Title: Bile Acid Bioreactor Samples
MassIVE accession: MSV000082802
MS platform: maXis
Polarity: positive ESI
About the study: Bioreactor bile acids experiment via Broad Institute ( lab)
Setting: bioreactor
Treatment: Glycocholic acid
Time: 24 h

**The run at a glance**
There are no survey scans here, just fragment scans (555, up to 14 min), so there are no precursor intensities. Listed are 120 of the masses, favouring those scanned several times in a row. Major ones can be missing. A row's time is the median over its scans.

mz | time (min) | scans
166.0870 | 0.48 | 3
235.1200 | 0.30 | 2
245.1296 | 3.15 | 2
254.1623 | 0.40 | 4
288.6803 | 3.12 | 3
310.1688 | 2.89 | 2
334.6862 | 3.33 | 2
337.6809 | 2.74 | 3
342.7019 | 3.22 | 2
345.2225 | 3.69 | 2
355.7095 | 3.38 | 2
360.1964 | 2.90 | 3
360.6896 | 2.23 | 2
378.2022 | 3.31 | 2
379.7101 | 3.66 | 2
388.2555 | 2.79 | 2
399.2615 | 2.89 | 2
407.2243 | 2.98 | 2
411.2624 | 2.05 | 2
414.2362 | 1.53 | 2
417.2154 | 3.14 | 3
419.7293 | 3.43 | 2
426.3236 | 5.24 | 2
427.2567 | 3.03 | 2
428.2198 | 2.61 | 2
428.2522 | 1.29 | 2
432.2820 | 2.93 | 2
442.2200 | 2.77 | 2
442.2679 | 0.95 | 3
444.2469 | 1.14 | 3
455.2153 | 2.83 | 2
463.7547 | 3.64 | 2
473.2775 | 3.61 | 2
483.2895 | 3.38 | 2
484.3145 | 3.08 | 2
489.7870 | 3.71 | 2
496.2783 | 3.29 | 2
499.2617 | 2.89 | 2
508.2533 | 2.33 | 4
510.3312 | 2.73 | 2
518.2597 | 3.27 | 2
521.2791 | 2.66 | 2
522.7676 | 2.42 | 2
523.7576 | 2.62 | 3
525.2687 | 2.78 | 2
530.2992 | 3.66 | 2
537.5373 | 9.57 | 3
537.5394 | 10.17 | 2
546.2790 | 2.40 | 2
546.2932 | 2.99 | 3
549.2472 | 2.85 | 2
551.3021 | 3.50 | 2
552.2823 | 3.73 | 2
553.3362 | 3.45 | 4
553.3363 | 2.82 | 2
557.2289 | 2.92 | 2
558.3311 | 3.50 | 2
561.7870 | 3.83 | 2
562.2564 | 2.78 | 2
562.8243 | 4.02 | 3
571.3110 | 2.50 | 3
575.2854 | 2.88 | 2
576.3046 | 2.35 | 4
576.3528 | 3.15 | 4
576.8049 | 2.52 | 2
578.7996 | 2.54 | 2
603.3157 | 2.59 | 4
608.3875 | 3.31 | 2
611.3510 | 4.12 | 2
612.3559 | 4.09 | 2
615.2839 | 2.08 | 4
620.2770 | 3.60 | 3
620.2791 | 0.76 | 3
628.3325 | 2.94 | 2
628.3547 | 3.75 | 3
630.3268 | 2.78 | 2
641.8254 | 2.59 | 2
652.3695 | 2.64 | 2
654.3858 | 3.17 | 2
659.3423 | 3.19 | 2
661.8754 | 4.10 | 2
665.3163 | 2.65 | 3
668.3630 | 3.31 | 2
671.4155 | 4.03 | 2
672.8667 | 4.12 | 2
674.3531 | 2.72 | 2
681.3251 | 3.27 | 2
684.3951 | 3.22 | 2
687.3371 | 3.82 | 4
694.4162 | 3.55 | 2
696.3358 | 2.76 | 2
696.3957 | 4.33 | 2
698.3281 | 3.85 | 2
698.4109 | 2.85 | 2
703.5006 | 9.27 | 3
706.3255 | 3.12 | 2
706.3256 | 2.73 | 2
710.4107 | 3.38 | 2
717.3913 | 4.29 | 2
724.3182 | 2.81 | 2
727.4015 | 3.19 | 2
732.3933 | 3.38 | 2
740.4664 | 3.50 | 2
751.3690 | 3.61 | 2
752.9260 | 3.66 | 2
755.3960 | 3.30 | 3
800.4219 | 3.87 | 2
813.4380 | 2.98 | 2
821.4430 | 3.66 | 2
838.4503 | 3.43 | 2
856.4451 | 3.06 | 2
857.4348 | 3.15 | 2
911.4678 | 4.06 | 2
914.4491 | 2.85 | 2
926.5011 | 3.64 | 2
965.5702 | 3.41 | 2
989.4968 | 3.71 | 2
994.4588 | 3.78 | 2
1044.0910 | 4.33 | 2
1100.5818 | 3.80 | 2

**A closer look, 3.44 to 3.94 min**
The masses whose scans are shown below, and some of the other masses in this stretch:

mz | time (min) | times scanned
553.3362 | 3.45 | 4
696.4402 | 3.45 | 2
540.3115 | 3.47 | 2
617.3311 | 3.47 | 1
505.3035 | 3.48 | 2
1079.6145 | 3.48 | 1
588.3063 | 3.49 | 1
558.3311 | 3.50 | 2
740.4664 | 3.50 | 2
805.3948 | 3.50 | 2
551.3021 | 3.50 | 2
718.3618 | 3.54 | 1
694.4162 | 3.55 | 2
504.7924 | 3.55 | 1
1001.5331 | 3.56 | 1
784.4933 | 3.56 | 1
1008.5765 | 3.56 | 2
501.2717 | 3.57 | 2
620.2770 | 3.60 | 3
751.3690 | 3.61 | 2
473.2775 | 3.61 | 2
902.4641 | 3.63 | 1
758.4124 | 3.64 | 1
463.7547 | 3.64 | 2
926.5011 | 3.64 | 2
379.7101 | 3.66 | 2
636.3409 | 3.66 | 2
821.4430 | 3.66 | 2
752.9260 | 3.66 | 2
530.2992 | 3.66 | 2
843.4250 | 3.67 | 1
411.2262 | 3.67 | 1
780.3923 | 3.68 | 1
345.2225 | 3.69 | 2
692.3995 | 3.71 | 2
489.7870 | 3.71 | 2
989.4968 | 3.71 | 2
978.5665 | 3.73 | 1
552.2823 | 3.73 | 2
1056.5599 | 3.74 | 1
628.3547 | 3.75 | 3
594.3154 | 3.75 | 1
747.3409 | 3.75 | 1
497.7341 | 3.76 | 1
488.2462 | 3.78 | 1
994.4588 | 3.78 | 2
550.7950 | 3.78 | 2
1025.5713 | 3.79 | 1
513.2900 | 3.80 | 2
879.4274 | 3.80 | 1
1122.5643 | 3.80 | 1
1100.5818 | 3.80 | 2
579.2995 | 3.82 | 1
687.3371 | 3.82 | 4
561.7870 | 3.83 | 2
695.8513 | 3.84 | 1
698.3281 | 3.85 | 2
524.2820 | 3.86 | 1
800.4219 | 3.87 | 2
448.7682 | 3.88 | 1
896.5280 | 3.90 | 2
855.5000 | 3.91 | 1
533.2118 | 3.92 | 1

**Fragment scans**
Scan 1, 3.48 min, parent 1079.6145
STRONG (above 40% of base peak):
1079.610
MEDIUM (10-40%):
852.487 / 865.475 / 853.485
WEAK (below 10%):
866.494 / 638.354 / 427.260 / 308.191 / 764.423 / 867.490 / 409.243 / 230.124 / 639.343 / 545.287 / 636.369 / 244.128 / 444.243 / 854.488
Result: Likely formula C49H82N12O15 ([M+H]+, ion C49H83N12O15+). Class: Polypeptides.
Peaks:
- 1079.610 = C49H83N12O15+ precursor
- 230.124 = C8H16N5O3+
Chance of each structure for C49H82N12O15 [M+H]+:
- CCC(C)C(NC(=O)C(N)CC(N)=O)C(=O)N1CCCC1C(=O)N1CCCC1C(=O)NC(CC(C)C)C(=O)NC(C(=O)NC(CCC(N)=O)C(=O)NC(C(=O)N1CCCC1C(=O)NC(C(=O)O)C(C)C)C(C)O)C(C)O (0.33)
- CC(C)CC(NC(=O)C1CCCN1C(=O)C1CCCN1C(=O)C(CC(C)C)NC(=O)C(N)CC(N)=O)C(=O)NC(C(=O)NC(CCC(N)=O)C(=O)NC(C(=O)N1CCCC1C(=O)NC(C(=O)O)C(C)C)C(C)O)C(C)O (in silico) (0.03)
- other (0.64)

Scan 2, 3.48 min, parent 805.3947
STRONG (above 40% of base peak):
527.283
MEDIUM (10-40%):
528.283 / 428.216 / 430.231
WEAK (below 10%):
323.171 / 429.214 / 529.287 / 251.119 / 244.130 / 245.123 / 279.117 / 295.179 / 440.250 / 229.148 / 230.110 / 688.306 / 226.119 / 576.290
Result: Likely formula C37H56N8O10S ([M+H]+, ion C37H57N8O10S+).
Chance of each structure for C37H56N8O10S [M+H]+:
- CSCCC(N)C(=O)NC(Cc1ccccc1)C(=O)N1CCCC1C(=O)N1CCCC1C(=O)NC(CCC(N)=O)C(=O)NC(CO)C(=O)NC(C(=O)O)C(C)C (in silico) (0.21)
- other (0.79)

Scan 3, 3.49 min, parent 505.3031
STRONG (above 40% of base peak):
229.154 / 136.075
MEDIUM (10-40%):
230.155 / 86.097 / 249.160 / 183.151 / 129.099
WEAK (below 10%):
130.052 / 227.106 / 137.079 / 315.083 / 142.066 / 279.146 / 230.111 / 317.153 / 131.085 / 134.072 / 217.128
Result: [M+H]+ of C26H40N4O6; a weak lead is CCC(C)C(NC(=O)C1CCCN1C(=O)C(NC(=O)C(N)Cc1ccc(O)cc1)C(C)CC)C(=O)O or something close to it. A better scan would help confirm this.
Peaks:
- 317.153 = C17H21N2O4+
- 279.146 = C13H19N4O3+
- 249.160 = C14H21N2O2+
- 230.111 = C9H16N3O4+
- 229.154 = C11H21N2O3+
- 227.106 = C15H15O2+
- 217.128 = C8H17N4O3+
- 183.151 = C10H19N2O+
- 142.066 = C10H8N+
- 136.075 = C8H10NO+
- 134.072 = C7H8N3+
- 131.085 = C10H11+
- 86.097 = C5H12N+
Chance of each structure for C26H40N4O6 [M+H]+:
- CCC(C)C(NC(=O)C1CCCN1C(=O)C(NC(=O)C(N)Cc1ccc(O)cc1)C(C)CC)C(=O)O (0.34)
- CCC(C)C(NC(=O)C1CCCN1C(=O)C(CC(C)C)NC(=O)C(N)Cc1ccc(O)cc1)C(=O)O (in silico) (0.03)
- other (0.63)

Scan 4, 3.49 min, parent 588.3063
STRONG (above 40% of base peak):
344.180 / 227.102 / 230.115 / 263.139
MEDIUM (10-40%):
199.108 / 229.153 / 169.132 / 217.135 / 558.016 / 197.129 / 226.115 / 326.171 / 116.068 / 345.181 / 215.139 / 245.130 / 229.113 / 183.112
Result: [M+H]+ of C29H41N5O8; a weak lead is CC(C)C(NC(=O)C1CCCN1)C(=O)NC(CCC(=O)O)C(=O)N1CCCC1C(=O)NC(Cc1ccccc1)C(=O)O or something close to it. Class: Polypeptides.
Peaks:
- 263.139 = C14H19N2O3+
- 229.153 = C11H21N2O3+
- 229.113 = C5H17N4O6+
- 227.102 = C10H15N2O4+
- 226.115 = C5H16N5O5+
- 217.135 = C13H17N2O+
- 215.139 = C10H19N2O3+
- 199.108 = C9H15N2O3+
- 197.129 = C10H17N2O2+
- 183.112 = C9H15N2O2+

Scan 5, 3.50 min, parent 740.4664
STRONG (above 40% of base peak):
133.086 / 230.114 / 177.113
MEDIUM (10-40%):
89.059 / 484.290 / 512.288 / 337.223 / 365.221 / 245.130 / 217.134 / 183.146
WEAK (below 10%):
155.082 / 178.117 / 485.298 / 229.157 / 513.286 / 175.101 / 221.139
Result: [M+NH4]+ of C32H66O17; best candidate, uncertain: HO-PEG16-OH, OCCOCCOCCOCCOCCOCCOCCOCCOCCOCCOCCOCCOCCOCCOCCOCCO.
Peaks:
- 337.223 = C16H33O7+
- 245.130 = C19H17+
- 229.157 = C16H21O+
- 221.139 = C10H21O5+
- 177.113 = C8H17O4+
- 133.086 = C6H13O3+
- 89.059 = C4H9O2+
Chance of each structure for C32H66O17 [M+NH4]+:
- HO-PEG16-OH, OCCOCCOCCOCCOCCOCCOCCOCCOCCOCCOCCOCCOCCOCCOCCOCCO (0.64)
- other (0.36)

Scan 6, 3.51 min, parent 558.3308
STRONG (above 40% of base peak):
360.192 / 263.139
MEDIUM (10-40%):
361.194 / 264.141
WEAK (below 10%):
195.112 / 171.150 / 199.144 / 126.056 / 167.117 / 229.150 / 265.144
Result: Likely CC(C)C(N)C(=O)NC(C(=O)N1CCCC1C(=O)N1CCCC1C(=O)NC(Cc1ccccc1)C(=O)O)C(C)C or a close isomer (C29H43N5O6, [M+H]+). Class: Polypeptides.
Peaks:
- 263.139 = C14H19N2O3+
- 199.144 = C10H19N2O2+
- 195.112 = C10H15N2O2+
- 171.150 = C9H19N2O+
- 126.056 = C6H8NO2+

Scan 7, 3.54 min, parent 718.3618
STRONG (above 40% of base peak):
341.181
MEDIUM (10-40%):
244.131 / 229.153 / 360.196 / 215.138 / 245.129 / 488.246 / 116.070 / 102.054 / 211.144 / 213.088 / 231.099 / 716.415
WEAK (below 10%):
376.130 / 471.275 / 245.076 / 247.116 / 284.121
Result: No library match. Formula: undetermined. Low-mass fragments fit 116.070 C5H10NO2+, 102.054 C4H8NO2+.

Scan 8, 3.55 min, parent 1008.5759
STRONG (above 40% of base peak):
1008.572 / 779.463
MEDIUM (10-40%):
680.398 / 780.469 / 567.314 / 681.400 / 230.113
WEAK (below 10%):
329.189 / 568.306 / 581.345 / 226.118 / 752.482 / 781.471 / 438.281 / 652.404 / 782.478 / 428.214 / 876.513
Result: [M+H]+ of C46H77N11O14; a weak lead is CCC(C)C(NC(=O)C(CCC(=O)O)NC(=O)C(CC(C)C)NC(=O)C(CCC(N)=O)NC(=O)C1CCCN1C(=O)C(N)C(C)C)C(=O)NC(C(=O)N1CCCC1C(=O)NC(CC(N)=O)C(=O)O)C(C)C or something close to it.

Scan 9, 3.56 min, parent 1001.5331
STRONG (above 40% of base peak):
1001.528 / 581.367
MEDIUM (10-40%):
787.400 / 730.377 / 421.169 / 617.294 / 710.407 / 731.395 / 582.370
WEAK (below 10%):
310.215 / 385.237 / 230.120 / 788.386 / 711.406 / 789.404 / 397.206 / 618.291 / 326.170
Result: [M+H]+ of C47H72N10O14; a weak lead is CC(C)CC(NC(=O)C(NC(=O)C1CCCN1C(=O)C(CCC(=O)O)NC(=O)C(CCC(N)=O)NC(=O)C(N)Cc1ccc(O)cc1)C(C)C)C(=O)NCC(=O)N1CCCC1C(=O)NC(C(=O)O)C(C)C or something close to it. A better scan would help confirm this.
Chance of each structure for C47H72N10O14 [M+H]+:
- CC(C)CC(NC(=O)C(NC(=O)C1CCCN1C(=O)C(CCC(=O)O)NC(=O)C(CCC(N)=O)NC(=O)C(N)Cc1ccc(O)cc1)C(C)C)C(=O)NCC(=O)N1CCCC1C(=O)NC(C(=O)O)C(C)C (0.31)
- other (0.69)

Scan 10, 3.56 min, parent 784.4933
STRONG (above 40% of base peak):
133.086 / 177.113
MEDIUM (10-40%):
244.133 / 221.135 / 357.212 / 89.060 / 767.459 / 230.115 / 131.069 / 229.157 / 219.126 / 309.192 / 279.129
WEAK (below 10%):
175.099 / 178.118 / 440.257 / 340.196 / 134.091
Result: Ion formula probably C34H74NO18+.
Peaks:
- 767.459 = C34H71O18+
- 357.212 = C15H33O9+
- 340.196 = C14H30NO8+
- 309.192 = C14H29O7+
- 244.133 = C15H18NO2+
- 229.157 = C16H21O+
- 221.135 = C17H17+
- 177.113 = C8H17O4+
- 133.086 = C6H13O3+
- 131.069 = C6H11O3+
- 89.060 = C4H9O2+

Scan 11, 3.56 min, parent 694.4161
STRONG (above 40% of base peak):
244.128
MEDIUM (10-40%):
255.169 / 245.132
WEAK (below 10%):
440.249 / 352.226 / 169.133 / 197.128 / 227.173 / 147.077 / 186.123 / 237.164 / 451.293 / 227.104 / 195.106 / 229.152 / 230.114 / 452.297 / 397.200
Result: Likely formula C33H55N7O9 ([M+H]+, ion C33H56N7O9+).
Peaks:
- 197.128 = C10H17N2O2+
- 186.123 = C8H16N3O2+
- 169.133 = C9H17N2O+
- 147.077 = C5H11N2O3+

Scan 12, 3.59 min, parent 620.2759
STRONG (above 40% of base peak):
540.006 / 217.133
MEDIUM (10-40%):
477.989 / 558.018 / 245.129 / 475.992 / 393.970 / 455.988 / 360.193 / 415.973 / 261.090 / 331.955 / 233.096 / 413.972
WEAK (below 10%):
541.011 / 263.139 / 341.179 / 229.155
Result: Likely formula C29H41N5O8S ([M+H]+, ion C29H42N5O8S+). Much of the strong signal is not assigned to this ion.

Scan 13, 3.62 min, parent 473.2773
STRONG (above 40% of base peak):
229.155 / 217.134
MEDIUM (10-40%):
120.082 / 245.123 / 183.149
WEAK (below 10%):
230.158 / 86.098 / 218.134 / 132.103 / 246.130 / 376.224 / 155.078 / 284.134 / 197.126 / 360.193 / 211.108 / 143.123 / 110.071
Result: Composition C25H37N4O5+; not identified further. Class: Polypeptides. A better scan would help confirm this.
Peaks:
- 245.123 = C9H17N4O4+
- 229.155 = C11H21N2O3+
- 217.134 = C13H17N2O+
- 183.149 = C10H19N2O+
- 132.103 = C6H14NO2+
- 120.082 = C8H10N+
- 86.098 = C5H12N+

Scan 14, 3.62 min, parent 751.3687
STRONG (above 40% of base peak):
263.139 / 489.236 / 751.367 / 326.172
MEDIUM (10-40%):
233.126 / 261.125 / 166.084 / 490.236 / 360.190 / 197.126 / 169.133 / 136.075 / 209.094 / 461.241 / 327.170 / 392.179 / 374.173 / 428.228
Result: Likely CC(C)C(NC(=O)C1CCCN1C(=O)C(N)Cc1ccc(O)cc1)C(=O)NC(CCC(=O)O)C(=O)N1CCCC1C(=O)NC(Cc1ccccc1)C(=O)O or a close isomer (C38H50N6O10, [M+H]+). Class: Carboxylic acids and derivatives.
Peaks:
- 751.367 = C38H51N6O10+ precursor
- 263.139 = C14H19N2O3+
- 169.133 = C9H17N2O+
- 136.075 = C8H10NO+

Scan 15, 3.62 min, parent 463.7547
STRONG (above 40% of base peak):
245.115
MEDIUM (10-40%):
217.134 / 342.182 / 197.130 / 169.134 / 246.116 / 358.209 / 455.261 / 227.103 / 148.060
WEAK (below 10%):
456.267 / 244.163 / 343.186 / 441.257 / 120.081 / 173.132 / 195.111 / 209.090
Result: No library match. Formula: undetermined.

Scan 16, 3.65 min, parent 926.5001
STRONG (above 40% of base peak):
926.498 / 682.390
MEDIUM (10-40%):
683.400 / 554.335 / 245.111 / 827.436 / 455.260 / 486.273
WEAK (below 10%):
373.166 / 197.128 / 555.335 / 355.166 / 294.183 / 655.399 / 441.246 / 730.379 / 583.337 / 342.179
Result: Likely formula C45H67N9O12 ([M+H]+, ion C45H68N9O12+). A better scan would help confirm this.
Peaks:
- 926.498 = C45H68N9O12+ precursor
- 197.128 = C10H17N2O2+

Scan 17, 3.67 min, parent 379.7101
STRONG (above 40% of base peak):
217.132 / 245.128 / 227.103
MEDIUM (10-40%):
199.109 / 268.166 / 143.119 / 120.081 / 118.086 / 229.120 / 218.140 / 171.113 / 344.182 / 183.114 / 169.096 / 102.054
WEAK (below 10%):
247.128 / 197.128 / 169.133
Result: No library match. Formula: undetermined. Low-mass fragments fit 118.086 C5H12NO2+, 102.054 C4H8NO2+.

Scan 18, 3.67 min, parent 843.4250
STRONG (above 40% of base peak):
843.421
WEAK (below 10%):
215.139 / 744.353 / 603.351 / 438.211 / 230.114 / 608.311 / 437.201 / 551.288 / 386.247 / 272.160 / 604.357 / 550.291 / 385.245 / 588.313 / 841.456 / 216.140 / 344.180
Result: Likely formula C38H60N8O12 ([M+Na]+, ion C38H60N8NaO12+). Another ion of the same compound would help confirm this.

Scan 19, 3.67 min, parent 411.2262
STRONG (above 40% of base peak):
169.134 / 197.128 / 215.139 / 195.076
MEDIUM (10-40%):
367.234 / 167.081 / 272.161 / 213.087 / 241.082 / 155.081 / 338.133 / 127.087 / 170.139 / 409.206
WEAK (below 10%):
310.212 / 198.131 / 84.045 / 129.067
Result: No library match. Formula: undetermined. Neutral losses: CO2 to 367.234.

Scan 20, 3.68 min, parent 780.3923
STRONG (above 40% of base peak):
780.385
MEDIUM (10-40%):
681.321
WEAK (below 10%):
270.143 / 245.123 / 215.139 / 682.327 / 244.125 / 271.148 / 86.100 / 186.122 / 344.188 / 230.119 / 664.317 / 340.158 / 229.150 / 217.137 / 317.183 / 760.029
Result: Likely formula C37H55N7O10 ([M+Na]+, ion C37H55N7NaO10+). Another ion of the same compound would help confirm this.
Peaks:
- 780.385 = C37H55N7NaO10+ precursor
- 229.150 = C9H22N2NaO3+

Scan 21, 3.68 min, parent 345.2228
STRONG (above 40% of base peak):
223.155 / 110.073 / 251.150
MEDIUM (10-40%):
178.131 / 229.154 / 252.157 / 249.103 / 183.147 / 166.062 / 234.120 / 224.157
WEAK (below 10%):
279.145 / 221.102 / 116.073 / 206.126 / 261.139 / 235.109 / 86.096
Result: Likely magnesium adduct ion: MgC13H34N2O5Na+.

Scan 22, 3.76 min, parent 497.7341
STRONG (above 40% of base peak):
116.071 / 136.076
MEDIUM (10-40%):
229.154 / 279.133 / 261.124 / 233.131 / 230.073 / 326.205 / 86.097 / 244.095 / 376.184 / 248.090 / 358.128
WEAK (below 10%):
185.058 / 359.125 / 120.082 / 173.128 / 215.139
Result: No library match. Formula: undetermined. Low-mass fragments fit 116.071 C5H10NO2+, 86.097 C5H12N+.

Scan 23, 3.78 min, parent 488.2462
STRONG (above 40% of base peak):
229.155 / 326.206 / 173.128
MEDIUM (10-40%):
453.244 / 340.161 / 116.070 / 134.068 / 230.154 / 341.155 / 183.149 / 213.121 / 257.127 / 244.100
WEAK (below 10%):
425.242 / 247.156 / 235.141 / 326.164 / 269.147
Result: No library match. Formula: undetermined. Low-mass fragments fit 116.070 C5H10NO2+.

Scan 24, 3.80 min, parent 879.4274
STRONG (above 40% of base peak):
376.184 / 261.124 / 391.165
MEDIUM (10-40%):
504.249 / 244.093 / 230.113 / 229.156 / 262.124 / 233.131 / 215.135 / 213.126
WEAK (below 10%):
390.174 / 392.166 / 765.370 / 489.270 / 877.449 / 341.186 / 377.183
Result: Likely formula C43H58N8O12 ([M+H]+, ion C43H59N8O12+).
Peaks:
- 233.131 = C18H17+
- 213.126 = C15H17O+

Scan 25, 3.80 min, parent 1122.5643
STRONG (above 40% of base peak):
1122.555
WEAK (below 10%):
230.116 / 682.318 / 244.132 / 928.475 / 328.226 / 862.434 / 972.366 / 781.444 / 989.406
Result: Likely formula C55H77N11O13 ([M+Na]+, ion C55H77N11NaO13+). Class: Carboxylic acids and derivatives. Another ion of the same compound would help confirm this.

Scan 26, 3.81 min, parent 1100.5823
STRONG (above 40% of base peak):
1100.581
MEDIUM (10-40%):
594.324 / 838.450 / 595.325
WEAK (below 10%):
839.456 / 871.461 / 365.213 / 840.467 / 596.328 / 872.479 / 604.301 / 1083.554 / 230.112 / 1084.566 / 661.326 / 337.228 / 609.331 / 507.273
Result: Appears at about the same time as scan 25, and the two masses fit one molecule, C55H77N11O13, as [M+Na]+ there and [M+H]+ here. The ion is then C55H78N11O13+.

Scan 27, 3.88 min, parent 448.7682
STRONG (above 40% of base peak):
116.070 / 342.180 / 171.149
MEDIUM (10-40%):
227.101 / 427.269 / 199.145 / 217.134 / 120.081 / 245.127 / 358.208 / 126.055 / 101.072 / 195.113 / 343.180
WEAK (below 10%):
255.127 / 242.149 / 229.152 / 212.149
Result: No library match. Formula: undetermined. Low-mass fragments fit 116.070 C5H10NO2+, 101.072 C4H9N2O+.

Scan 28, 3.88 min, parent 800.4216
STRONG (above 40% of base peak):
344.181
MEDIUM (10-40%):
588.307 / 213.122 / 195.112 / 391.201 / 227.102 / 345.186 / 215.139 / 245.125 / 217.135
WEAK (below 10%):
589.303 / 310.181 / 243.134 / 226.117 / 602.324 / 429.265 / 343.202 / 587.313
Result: Likely formula C39H57N7O11 ([M+H]+, ion C39H58N7O11+). Class: Carboxylic acids and derivatives.
Peaks:
- 245.125 = C9H17N4O4+
- 226.117 = C10H16N3O3+
- 217.135 = C13H17N2O+
- 215.139 = C10H19N2O3+
- 195.112 = C10H15N2O2+

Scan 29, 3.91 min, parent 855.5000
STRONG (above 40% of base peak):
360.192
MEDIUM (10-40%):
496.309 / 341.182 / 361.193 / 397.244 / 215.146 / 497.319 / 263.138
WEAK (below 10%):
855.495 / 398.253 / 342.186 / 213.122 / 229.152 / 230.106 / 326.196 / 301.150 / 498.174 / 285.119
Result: Ion formula probably C43H67N8O10+.
Peaks:
- 855.495 = C43H67N8O10+ precursor
- 230.106 = C11H12N5O+
Chance of each structure for C43H66N8O10 [M+H]+:
- CC(C)C(NC(=O)C(NC(=O)C1CCCN1C(=O)C(N)C(C)O)C(C)C)C(=O)NC(C(=O)N1CCCC1C(=O)N1CCCC1C(=O)NC(Cc1ccccc1)C(=O)O)C(C)C (0.21)
- other (0.79)

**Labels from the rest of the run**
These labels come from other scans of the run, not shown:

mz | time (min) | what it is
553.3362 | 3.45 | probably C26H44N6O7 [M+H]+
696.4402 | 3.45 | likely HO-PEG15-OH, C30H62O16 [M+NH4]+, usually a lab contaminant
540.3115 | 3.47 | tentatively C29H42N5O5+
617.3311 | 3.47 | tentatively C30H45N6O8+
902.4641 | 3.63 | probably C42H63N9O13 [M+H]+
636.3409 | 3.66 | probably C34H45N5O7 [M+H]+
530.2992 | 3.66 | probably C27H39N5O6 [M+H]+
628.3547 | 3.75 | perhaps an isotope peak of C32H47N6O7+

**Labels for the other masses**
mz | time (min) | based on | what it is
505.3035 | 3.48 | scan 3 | tentatively CCC(C)C(NC(=O)C1CCCN1C(=O)C(NC(=O)C(N)Cc1ccc(O)cc1)C(C)CC)C(=O)O or an isomer, C26H40N4O6 [M+H]+
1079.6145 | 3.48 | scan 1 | probably C49H82N12O15 [M+H]+
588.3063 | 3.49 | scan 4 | tentatively CC(C)C(NC(=O)C1CCCN1)C(=O)NC(CCC(=O)O)C(=O)N1CCCC1C(=O)NC(Cc1ccccc1)C(=O)O or an isomer, C29H41N5O8 [M+H]+
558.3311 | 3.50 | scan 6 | likely CC(C)C(N)C(=O)NC(C(=O)N1CCCC1C(=O)N1CCCC1C(=O)NC(Cc1ccccc1)C(=O)O)C(C)C or an isomer, C29H43N5O6 [M+H]+
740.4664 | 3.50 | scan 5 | tentatively HO-PEG16-OH, C32H66O17 [M+NH4]+, usually a lab contaminant
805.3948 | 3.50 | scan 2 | probably C37H56N8O10S [M+H]+
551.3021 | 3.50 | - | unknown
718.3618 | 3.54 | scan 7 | unknown
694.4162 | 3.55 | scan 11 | probably C33H55N7O9 [M+H]+
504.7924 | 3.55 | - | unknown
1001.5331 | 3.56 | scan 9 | tentatively CC(C)CC(NC(=O)C(NC(=O)C1CCCN1C(=O)C(CCC(=O)O)NC(=O)C(CCC(N)=O)NC(=O)C(N)Cc1ccc(O)cc1)C(C)C)C(=O)NCC(=O)N1CCCC1C(=O)NC(C(=O)O)C(C)C or an isomer, C47H72N10O14 [M+H]+
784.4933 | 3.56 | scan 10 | tentatively C34H74NO18+
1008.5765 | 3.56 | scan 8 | tentatively CCC(C)C(NC(=O)C(CCC(=O)O)NC(=O)C(CC(C)C)NC(=O)C(CCC(N)=O)NC(=O)C1CCCN1C(=O)C(N)C(C)C)C(=O)NC(C(=O)N1CCCC1C(=O)NC(CC(N)=O)C(=O)O)C(C)C or an isomer, C46H77N11O14 [M+H]+
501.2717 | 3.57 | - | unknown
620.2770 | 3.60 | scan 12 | probably C29H41N5O8S [M+H]+ (the spectrum may be mixed)
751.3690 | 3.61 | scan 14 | likely CC(C)C(NC(=O)C1CCCN1C(=O)C(N)Cc1ccc(O)cc1)C(=O)NC(CCC(=O)O)C(=O)N1CCCC1C(=O)NC(Cc1ccccc1)C(=O)O or an isomer, C38H50N6O10 [M+H]+
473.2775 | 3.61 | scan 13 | probably C25H37N4O5+
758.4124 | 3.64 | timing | probably [M+H]+ of the molecule that gives 780.3923 (C37H55N7O10)
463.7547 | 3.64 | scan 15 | unknown
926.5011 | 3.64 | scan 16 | probably C45H67N9O12 [M+H]+
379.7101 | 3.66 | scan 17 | unknown
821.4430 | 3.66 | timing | probably [M+H]+ of the molecule that gives 843.4250 (C38H60N8O12)
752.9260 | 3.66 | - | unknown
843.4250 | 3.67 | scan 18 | probably C38H60N8O12 [M+Na]+
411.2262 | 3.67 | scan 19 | unknown
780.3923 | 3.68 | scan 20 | probably C37H55N7O10 [M+Na]+
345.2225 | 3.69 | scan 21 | probably a magnesium adduct ion
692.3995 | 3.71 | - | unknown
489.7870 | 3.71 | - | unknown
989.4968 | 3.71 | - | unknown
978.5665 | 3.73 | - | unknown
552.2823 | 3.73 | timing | probably [M+Na]+ of the molecule that gives 530.2992 (C27H39N5O6)
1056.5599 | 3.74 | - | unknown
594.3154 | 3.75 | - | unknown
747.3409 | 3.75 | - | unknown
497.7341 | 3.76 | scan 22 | unknown
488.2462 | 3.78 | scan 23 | unknown
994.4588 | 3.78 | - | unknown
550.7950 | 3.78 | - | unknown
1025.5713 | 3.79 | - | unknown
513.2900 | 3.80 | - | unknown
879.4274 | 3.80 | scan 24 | probably C43H58N8O12 [M+H]+
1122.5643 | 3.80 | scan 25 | probably C55H77N11O13 [M+Na]+
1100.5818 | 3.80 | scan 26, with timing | probably [M+H]+ of the molecule that gives 1122.5643 (C55H77N11O13)
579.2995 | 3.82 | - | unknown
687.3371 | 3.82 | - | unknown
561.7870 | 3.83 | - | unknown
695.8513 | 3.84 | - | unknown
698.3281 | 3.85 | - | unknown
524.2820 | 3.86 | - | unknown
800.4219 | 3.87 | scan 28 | probably C39H57N7O11 [M+H]+
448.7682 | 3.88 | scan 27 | unknown
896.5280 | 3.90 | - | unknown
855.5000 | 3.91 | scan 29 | tentatively C43H67N8O10+
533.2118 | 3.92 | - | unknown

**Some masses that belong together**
- At 3.66 min, 2 masses probably come from one molecule, C27H39N5O6: 530.2992 [M+H]+ and 552.2823 [M+Na]+.
- At 3.67 min, 2 masses probably come from one molecule, C38H60N8O12: 843.4250 [M+Na]+ and 821.4430 [M+H]+.
- At 3.68 min, 2 masses probably come from one molecule, C37H55N7O10: 780.3923 [M+Na]+ and 758.4124 [M+H]+.
- At 3.80 min, 2 masses probably come from one molecule, C55H77N11O13: 1122.5643 [M+Na]+ and 1100.5818 [M+H]+.